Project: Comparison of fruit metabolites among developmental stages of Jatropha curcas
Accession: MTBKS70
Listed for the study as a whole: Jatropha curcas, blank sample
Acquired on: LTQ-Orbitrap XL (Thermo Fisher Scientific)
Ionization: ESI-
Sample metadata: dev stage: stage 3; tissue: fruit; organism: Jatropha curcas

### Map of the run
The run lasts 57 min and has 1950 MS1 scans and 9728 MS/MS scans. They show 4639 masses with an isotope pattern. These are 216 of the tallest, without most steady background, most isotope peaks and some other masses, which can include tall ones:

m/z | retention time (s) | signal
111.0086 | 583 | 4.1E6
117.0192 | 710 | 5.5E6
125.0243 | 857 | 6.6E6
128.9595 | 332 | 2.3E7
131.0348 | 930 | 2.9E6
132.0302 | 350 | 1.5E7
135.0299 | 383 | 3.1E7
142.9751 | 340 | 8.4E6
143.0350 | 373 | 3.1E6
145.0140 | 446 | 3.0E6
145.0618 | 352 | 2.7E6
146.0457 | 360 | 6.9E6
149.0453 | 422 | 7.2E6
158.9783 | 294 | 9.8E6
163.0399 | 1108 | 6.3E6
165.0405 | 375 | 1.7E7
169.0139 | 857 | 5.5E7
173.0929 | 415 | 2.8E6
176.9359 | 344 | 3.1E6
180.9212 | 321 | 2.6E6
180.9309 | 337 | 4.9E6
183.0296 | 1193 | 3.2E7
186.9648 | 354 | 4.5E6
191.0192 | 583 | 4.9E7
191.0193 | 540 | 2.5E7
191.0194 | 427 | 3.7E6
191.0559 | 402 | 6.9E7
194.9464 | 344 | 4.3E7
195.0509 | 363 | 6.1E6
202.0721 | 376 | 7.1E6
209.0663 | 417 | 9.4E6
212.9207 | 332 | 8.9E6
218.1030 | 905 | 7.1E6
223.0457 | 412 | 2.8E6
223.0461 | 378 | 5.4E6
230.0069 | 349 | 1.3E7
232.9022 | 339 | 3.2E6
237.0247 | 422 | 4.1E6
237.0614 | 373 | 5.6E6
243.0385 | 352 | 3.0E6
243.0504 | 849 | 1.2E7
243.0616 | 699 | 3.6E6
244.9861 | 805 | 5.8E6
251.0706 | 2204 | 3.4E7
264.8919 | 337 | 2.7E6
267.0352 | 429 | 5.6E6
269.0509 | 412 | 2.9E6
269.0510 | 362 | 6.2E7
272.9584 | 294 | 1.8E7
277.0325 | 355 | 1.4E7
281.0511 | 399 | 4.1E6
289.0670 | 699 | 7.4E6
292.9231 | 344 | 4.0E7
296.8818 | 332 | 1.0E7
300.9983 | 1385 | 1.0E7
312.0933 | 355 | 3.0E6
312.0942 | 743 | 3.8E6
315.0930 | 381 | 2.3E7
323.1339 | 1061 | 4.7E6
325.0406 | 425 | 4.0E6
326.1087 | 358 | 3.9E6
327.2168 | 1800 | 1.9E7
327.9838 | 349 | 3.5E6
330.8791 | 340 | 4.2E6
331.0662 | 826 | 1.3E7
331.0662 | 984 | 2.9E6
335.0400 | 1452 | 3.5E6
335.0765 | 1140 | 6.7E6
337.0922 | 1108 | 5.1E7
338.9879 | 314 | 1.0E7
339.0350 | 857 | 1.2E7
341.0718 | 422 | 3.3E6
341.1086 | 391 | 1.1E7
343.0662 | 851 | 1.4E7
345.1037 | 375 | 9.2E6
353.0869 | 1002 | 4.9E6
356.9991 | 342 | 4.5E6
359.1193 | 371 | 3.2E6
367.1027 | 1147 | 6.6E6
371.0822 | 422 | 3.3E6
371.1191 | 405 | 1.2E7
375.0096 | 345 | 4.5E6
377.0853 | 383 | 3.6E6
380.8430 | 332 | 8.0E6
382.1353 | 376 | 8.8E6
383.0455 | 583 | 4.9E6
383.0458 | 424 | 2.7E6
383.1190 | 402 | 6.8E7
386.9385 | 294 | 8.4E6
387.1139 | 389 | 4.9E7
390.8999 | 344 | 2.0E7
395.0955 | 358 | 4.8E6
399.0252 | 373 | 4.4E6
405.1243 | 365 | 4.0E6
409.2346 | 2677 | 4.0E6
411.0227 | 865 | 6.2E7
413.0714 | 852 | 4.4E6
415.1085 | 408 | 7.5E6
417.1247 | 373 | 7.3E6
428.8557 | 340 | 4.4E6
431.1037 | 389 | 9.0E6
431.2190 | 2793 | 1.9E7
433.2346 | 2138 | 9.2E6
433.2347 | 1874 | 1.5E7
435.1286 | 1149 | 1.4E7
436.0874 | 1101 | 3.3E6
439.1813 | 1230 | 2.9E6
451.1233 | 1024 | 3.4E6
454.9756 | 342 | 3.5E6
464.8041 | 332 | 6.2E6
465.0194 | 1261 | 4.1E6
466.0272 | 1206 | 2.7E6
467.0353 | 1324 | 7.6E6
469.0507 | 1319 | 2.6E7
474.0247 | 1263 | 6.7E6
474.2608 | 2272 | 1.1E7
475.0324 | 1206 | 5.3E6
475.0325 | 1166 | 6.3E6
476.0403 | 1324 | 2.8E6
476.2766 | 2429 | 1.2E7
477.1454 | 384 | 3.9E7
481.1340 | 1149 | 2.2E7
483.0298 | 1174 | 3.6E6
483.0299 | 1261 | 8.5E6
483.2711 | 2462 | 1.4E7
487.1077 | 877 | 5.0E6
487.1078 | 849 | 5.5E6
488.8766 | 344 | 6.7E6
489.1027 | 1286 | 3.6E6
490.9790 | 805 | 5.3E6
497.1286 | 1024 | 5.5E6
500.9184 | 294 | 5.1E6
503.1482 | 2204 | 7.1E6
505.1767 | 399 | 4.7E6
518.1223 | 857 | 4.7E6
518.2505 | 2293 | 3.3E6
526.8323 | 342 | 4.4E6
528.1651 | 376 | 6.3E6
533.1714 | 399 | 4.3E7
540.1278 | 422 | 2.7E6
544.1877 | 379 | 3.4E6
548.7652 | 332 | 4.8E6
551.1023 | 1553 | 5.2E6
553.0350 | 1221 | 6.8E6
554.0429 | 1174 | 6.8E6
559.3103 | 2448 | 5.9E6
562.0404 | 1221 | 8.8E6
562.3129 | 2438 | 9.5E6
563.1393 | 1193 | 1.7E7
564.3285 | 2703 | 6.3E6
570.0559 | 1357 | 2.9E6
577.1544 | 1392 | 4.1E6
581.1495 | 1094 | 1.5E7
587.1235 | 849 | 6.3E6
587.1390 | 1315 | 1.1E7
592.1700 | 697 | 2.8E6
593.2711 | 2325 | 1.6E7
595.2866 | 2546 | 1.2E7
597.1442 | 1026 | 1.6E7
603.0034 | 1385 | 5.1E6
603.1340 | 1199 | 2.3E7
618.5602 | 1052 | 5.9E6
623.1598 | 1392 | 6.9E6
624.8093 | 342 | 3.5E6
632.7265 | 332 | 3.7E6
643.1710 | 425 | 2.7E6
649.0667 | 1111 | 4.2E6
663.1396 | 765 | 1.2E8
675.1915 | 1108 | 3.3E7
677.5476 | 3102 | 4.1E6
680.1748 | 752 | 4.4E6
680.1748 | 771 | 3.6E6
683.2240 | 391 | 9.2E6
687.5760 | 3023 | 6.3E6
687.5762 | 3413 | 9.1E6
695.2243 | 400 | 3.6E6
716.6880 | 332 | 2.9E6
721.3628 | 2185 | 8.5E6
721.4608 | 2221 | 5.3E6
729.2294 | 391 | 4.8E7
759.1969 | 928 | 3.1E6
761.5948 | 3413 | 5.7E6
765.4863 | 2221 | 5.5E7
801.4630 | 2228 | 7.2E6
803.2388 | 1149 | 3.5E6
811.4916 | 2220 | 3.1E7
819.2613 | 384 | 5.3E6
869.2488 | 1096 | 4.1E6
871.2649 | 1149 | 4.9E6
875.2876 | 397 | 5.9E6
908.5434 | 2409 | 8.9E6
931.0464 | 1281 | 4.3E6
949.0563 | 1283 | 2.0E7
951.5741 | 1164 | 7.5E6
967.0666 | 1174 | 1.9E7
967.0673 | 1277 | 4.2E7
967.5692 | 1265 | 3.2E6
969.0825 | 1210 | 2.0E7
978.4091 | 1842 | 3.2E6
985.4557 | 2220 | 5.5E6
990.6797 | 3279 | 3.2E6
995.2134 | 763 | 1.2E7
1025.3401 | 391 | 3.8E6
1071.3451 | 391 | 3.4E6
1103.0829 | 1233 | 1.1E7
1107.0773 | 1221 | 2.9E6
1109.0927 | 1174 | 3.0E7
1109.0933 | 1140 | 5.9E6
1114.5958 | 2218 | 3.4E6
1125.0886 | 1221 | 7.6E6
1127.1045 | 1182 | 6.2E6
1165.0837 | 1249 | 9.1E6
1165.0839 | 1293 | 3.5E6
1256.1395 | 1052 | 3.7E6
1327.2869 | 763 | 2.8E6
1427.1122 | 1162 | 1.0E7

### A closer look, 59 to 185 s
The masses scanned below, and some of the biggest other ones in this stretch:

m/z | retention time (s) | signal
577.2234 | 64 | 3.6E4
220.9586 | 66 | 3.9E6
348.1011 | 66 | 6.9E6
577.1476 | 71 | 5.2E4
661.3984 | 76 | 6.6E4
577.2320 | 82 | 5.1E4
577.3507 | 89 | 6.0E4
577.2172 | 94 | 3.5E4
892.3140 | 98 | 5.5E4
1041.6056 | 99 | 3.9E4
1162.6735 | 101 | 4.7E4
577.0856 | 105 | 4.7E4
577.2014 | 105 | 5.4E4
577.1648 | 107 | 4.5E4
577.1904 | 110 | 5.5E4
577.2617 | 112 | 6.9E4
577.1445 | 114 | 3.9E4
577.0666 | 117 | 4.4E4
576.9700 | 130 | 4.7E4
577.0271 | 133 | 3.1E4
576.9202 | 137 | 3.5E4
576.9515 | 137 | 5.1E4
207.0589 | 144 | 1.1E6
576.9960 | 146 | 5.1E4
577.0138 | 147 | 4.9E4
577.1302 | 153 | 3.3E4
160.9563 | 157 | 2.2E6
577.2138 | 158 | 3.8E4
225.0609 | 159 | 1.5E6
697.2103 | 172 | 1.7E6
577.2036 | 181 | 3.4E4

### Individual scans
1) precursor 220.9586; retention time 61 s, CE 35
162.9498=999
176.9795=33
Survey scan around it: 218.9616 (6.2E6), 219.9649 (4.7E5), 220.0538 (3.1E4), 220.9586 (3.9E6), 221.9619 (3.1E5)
The ion is C8H5Cl2O3-. The selected precursor is its M+2 isotope peak.

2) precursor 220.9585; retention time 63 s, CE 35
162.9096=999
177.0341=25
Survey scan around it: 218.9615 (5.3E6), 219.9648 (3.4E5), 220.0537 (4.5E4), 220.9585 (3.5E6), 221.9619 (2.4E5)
Tentative composition C8H5Cl2O3-. The selected precursor is its M+2 isotope peak.

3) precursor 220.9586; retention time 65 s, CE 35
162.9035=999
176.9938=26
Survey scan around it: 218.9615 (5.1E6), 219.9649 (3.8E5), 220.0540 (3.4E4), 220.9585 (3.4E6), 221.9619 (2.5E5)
Tentative composition C8H5Cl2O3-. The selected precursor is its M+2 isotope peak.

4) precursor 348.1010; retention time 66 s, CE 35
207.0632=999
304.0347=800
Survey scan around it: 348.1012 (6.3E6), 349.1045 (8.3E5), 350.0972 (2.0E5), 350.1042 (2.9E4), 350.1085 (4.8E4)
Tentatively Ampicillin, CC1(C)SC2C(NC(=O)C(N)c3ccccc3)C(=O)N2C1C(=O)O or a related isomer (C16H19N3O4S, [M-H]-). A better scan would help confirm this. Confidence 0.56.

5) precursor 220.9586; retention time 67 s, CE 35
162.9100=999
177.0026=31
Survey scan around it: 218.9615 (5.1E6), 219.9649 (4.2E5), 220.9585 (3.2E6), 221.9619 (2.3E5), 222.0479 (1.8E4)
Tentative composition C8H5Cl2O3-. The selected precursor is its M+2 isotope peak.

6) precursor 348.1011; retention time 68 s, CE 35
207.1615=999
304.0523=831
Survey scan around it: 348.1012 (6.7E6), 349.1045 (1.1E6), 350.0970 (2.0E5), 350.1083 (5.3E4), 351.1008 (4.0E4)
Tentative composition C16H18N3O4S-. A better scan would help confirm this. Some main peaks are unassigned, so the spectrum may be mixed.

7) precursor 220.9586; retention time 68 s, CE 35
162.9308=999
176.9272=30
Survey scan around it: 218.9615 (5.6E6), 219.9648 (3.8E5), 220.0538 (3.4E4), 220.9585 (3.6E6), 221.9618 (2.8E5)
The ion is C8H5Cl2O3-. The selected precursor is its M+2 isotope peak.

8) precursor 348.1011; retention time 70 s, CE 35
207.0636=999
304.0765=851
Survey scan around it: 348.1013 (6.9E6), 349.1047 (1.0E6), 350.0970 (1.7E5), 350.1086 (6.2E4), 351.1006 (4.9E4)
Tentatively Ampicillin, CC1(C)SC2C(NC(=O)C(N)c3ccccc3)C(=O)N2C1C(=O)O or a related isomer (C16H19N3O4S, [M-H]-). A better scan would help confirm this. Confidence 0.56.
Peaks:
  304.0765: C14H14N3O3S- (C2H4O lost)

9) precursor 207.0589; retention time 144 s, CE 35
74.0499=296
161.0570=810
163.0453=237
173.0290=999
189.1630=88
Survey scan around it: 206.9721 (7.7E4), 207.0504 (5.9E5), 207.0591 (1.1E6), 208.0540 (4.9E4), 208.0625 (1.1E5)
Tentative composition C10H11N2OS-. Possibly formed in the source. Confidence 0.77.

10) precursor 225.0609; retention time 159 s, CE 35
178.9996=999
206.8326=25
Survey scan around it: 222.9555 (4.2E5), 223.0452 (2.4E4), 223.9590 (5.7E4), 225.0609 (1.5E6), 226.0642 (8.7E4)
Tentative composition C7H13O8-. A better scan would help confirm this. Some main peaks are unassigned, so the spectrum may be mixed.

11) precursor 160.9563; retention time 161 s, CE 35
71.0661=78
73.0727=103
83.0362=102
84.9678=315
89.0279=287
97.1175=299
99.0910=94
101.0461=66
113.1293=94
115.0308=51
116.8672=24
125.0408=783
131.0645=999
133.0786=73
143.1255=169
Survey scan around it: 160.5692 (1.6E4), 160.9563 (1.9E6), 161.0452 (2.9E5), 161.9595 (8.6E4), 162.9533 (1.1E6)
The ion is C6H3Cl2O-. Possibly formed in the source. Some main peaks are unassigned, so the spectrum may be mixed.

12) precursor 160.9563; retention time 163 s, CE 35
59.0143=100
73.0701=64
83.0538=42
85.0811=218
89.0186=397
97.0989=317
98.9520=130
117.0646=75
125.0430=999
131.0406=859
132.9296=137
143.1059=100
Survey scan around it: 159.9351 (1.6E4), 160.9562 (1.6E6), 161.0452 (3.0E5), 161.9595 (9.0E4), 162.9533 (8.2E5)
Tentative composition C6H3Cl2O-. Possibly formed in the source. Some main peaks are unassigned, so the spectrum may be mixed.

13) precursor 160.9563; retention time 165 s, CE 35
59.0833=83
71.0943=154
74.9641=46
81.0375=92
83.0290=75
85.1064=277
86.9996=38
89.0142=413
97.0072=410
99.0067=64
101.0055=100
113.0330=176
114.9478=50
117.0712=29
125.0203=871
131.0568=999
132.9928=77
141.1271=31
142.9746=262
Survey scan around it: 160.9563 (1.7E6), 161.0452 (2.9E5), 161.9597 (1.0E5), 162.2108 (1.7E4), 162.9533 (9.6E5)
The ion is C6H3Cl2O-. Possibly formed in the source. Some main peaks are unassigned, so the spectrum may be mixed.

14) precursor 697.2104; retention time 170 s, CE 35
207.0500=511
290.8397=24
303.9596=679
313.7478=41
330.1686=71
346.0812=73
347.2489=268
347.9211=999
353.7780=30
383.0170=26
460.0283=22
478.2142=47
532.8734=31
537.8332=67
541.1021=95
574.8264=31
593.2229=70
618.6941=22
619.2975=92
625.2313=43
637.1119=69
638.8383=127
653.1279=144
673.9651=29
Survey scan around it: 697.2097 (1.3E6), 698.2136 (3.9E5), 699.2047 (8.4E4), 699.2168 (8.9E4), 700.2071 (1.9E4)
Tentatively Ampicillin, CC1(C)SC2C(NC(=O)C(N)c3ccccc3)C(=O)N2C1C(=O)O or a related isomer (C16H19N3O4S, [2M-H]-). Another ion of the same compound would help confirm this. Confidence 0.54.

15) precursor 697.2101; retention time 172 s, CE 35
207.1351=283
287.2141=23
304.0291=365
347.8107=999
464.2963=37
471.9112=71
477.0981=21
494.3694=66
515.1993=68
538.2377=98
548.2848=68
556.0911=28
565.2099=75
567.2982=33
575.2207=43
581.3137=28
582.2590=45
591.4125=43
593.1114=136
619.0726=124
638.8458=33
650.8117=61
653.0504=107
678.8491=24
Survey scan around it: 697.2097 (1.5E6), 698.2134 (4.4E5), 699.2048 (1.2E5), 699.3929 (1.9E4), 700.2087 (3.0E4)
Tentative composition C32H37N6O8S2-. Another ion of the same compound would help confirm this. Some main peaks are unassigned, so the spectrum may be mixed.

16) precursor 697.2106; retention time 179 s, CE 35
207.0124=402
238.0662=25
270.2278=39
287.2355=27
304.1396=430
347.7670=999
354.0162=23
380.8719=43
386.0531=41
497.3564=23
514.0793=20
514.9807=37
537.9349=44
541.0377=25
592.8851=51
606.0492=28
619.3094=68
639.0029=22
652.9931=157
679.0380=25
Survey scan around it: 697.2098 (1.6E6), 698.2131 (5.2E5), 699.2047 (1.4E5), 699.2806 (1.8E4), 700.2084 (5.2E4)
Tentative composition C32H37N6O8S2-. Another ion of the same compound would help confirm this. Some main peaks are unassigned, so the spectrum may be mixed.

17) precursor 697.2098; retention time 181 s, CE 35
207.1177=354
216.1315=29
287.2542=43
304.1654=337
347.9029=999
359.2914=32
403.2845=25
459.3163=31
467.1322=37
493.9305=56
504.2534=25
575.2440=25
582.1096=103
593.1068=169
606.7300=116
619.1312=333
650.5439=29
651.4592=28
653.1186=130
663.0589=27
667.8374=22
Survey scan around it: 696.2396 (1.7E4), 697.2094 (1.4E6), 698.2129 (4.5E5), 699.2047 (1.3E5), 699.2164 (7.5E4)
Tentative composition C32H37N6O8S2-. Another ion of the same compound would help confirm this. Confidence 0.72.
Peaks:
  582.1096: C26H24N5O7S2- (C6H13NO lost)
  593.1068: C29H25N2O8S2- (C3H12N4 lost)
  619.1312: C30H27N4O7S2-

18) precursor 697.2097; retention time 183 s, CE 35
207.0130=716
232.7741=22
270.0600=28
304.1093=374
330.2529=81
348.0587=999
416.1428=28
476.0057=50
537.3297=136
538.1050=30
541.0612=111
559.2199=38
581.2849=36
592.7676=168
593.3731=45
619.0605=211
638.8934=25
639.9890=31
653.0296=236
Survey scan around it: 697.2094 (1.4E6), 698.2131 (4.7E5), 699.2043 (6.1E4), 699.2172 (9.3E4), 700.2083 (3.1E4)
Tentatively Ampicillin, CC1(C)SC2C(NC(=O)C(N)c3ccccc3)C(=O)N2C1C(=O)O or a related isomer (C16H19N3O4S, [2M-H]-). Another ion of the same compound would help confirm this. Confidence 0.67.
Peaks:
  541.0612: C22H17N6O7S2- (C10H20O lost)

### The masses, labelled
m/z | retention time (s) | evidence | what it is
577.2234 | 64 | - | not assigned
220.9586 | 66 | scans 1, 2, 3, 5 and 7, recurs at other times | perhaps an isotope peak of C8H5Cl2O3- (perhaps background, or a peak's tail)
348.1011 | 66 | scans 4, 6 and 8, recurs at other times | tentatively Ampicillin or an isomer, C16H19N3O4S [M-H]- (perhaps background, or a peak's tail)
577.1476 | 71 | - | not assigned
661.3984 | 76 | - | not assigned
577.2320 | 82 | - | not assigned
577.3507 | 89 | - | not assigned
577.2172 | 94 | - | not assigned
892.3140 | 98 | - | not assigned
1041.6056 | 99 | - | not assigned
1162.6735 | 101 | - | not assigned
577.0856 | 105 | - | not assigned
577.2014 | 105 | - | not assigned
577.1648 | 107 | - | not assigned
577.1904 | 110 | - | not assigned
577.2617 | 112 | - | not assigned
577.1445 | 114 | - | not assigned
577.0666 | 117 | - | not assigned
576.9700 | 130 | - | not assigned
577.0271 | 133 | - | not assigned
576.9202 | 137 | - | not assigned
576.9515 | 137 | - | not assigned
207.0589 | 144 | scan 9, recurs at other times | tentatively C10H11N2OS- (perhaps background, or a peak's tail)
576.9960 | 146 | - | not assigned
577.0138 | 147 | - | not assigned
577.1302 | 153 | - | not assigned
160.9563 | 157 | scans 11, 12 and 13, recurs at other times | probably C6H3Cl2O- (the spectrum may be mixed) (perhaps background, or a peak's tail)
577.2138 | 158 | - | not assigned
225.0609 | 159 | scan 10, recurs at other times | tentatively C7H13O8- (the spectrum may be mixed) (perhaps background, or a peak's tail)
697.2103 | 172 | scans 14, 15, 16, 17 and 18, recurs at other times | tentatively Ampicillin or an isomer, C16H19N3O4S [2M-H]- (perhaps background, or a peak's tail)
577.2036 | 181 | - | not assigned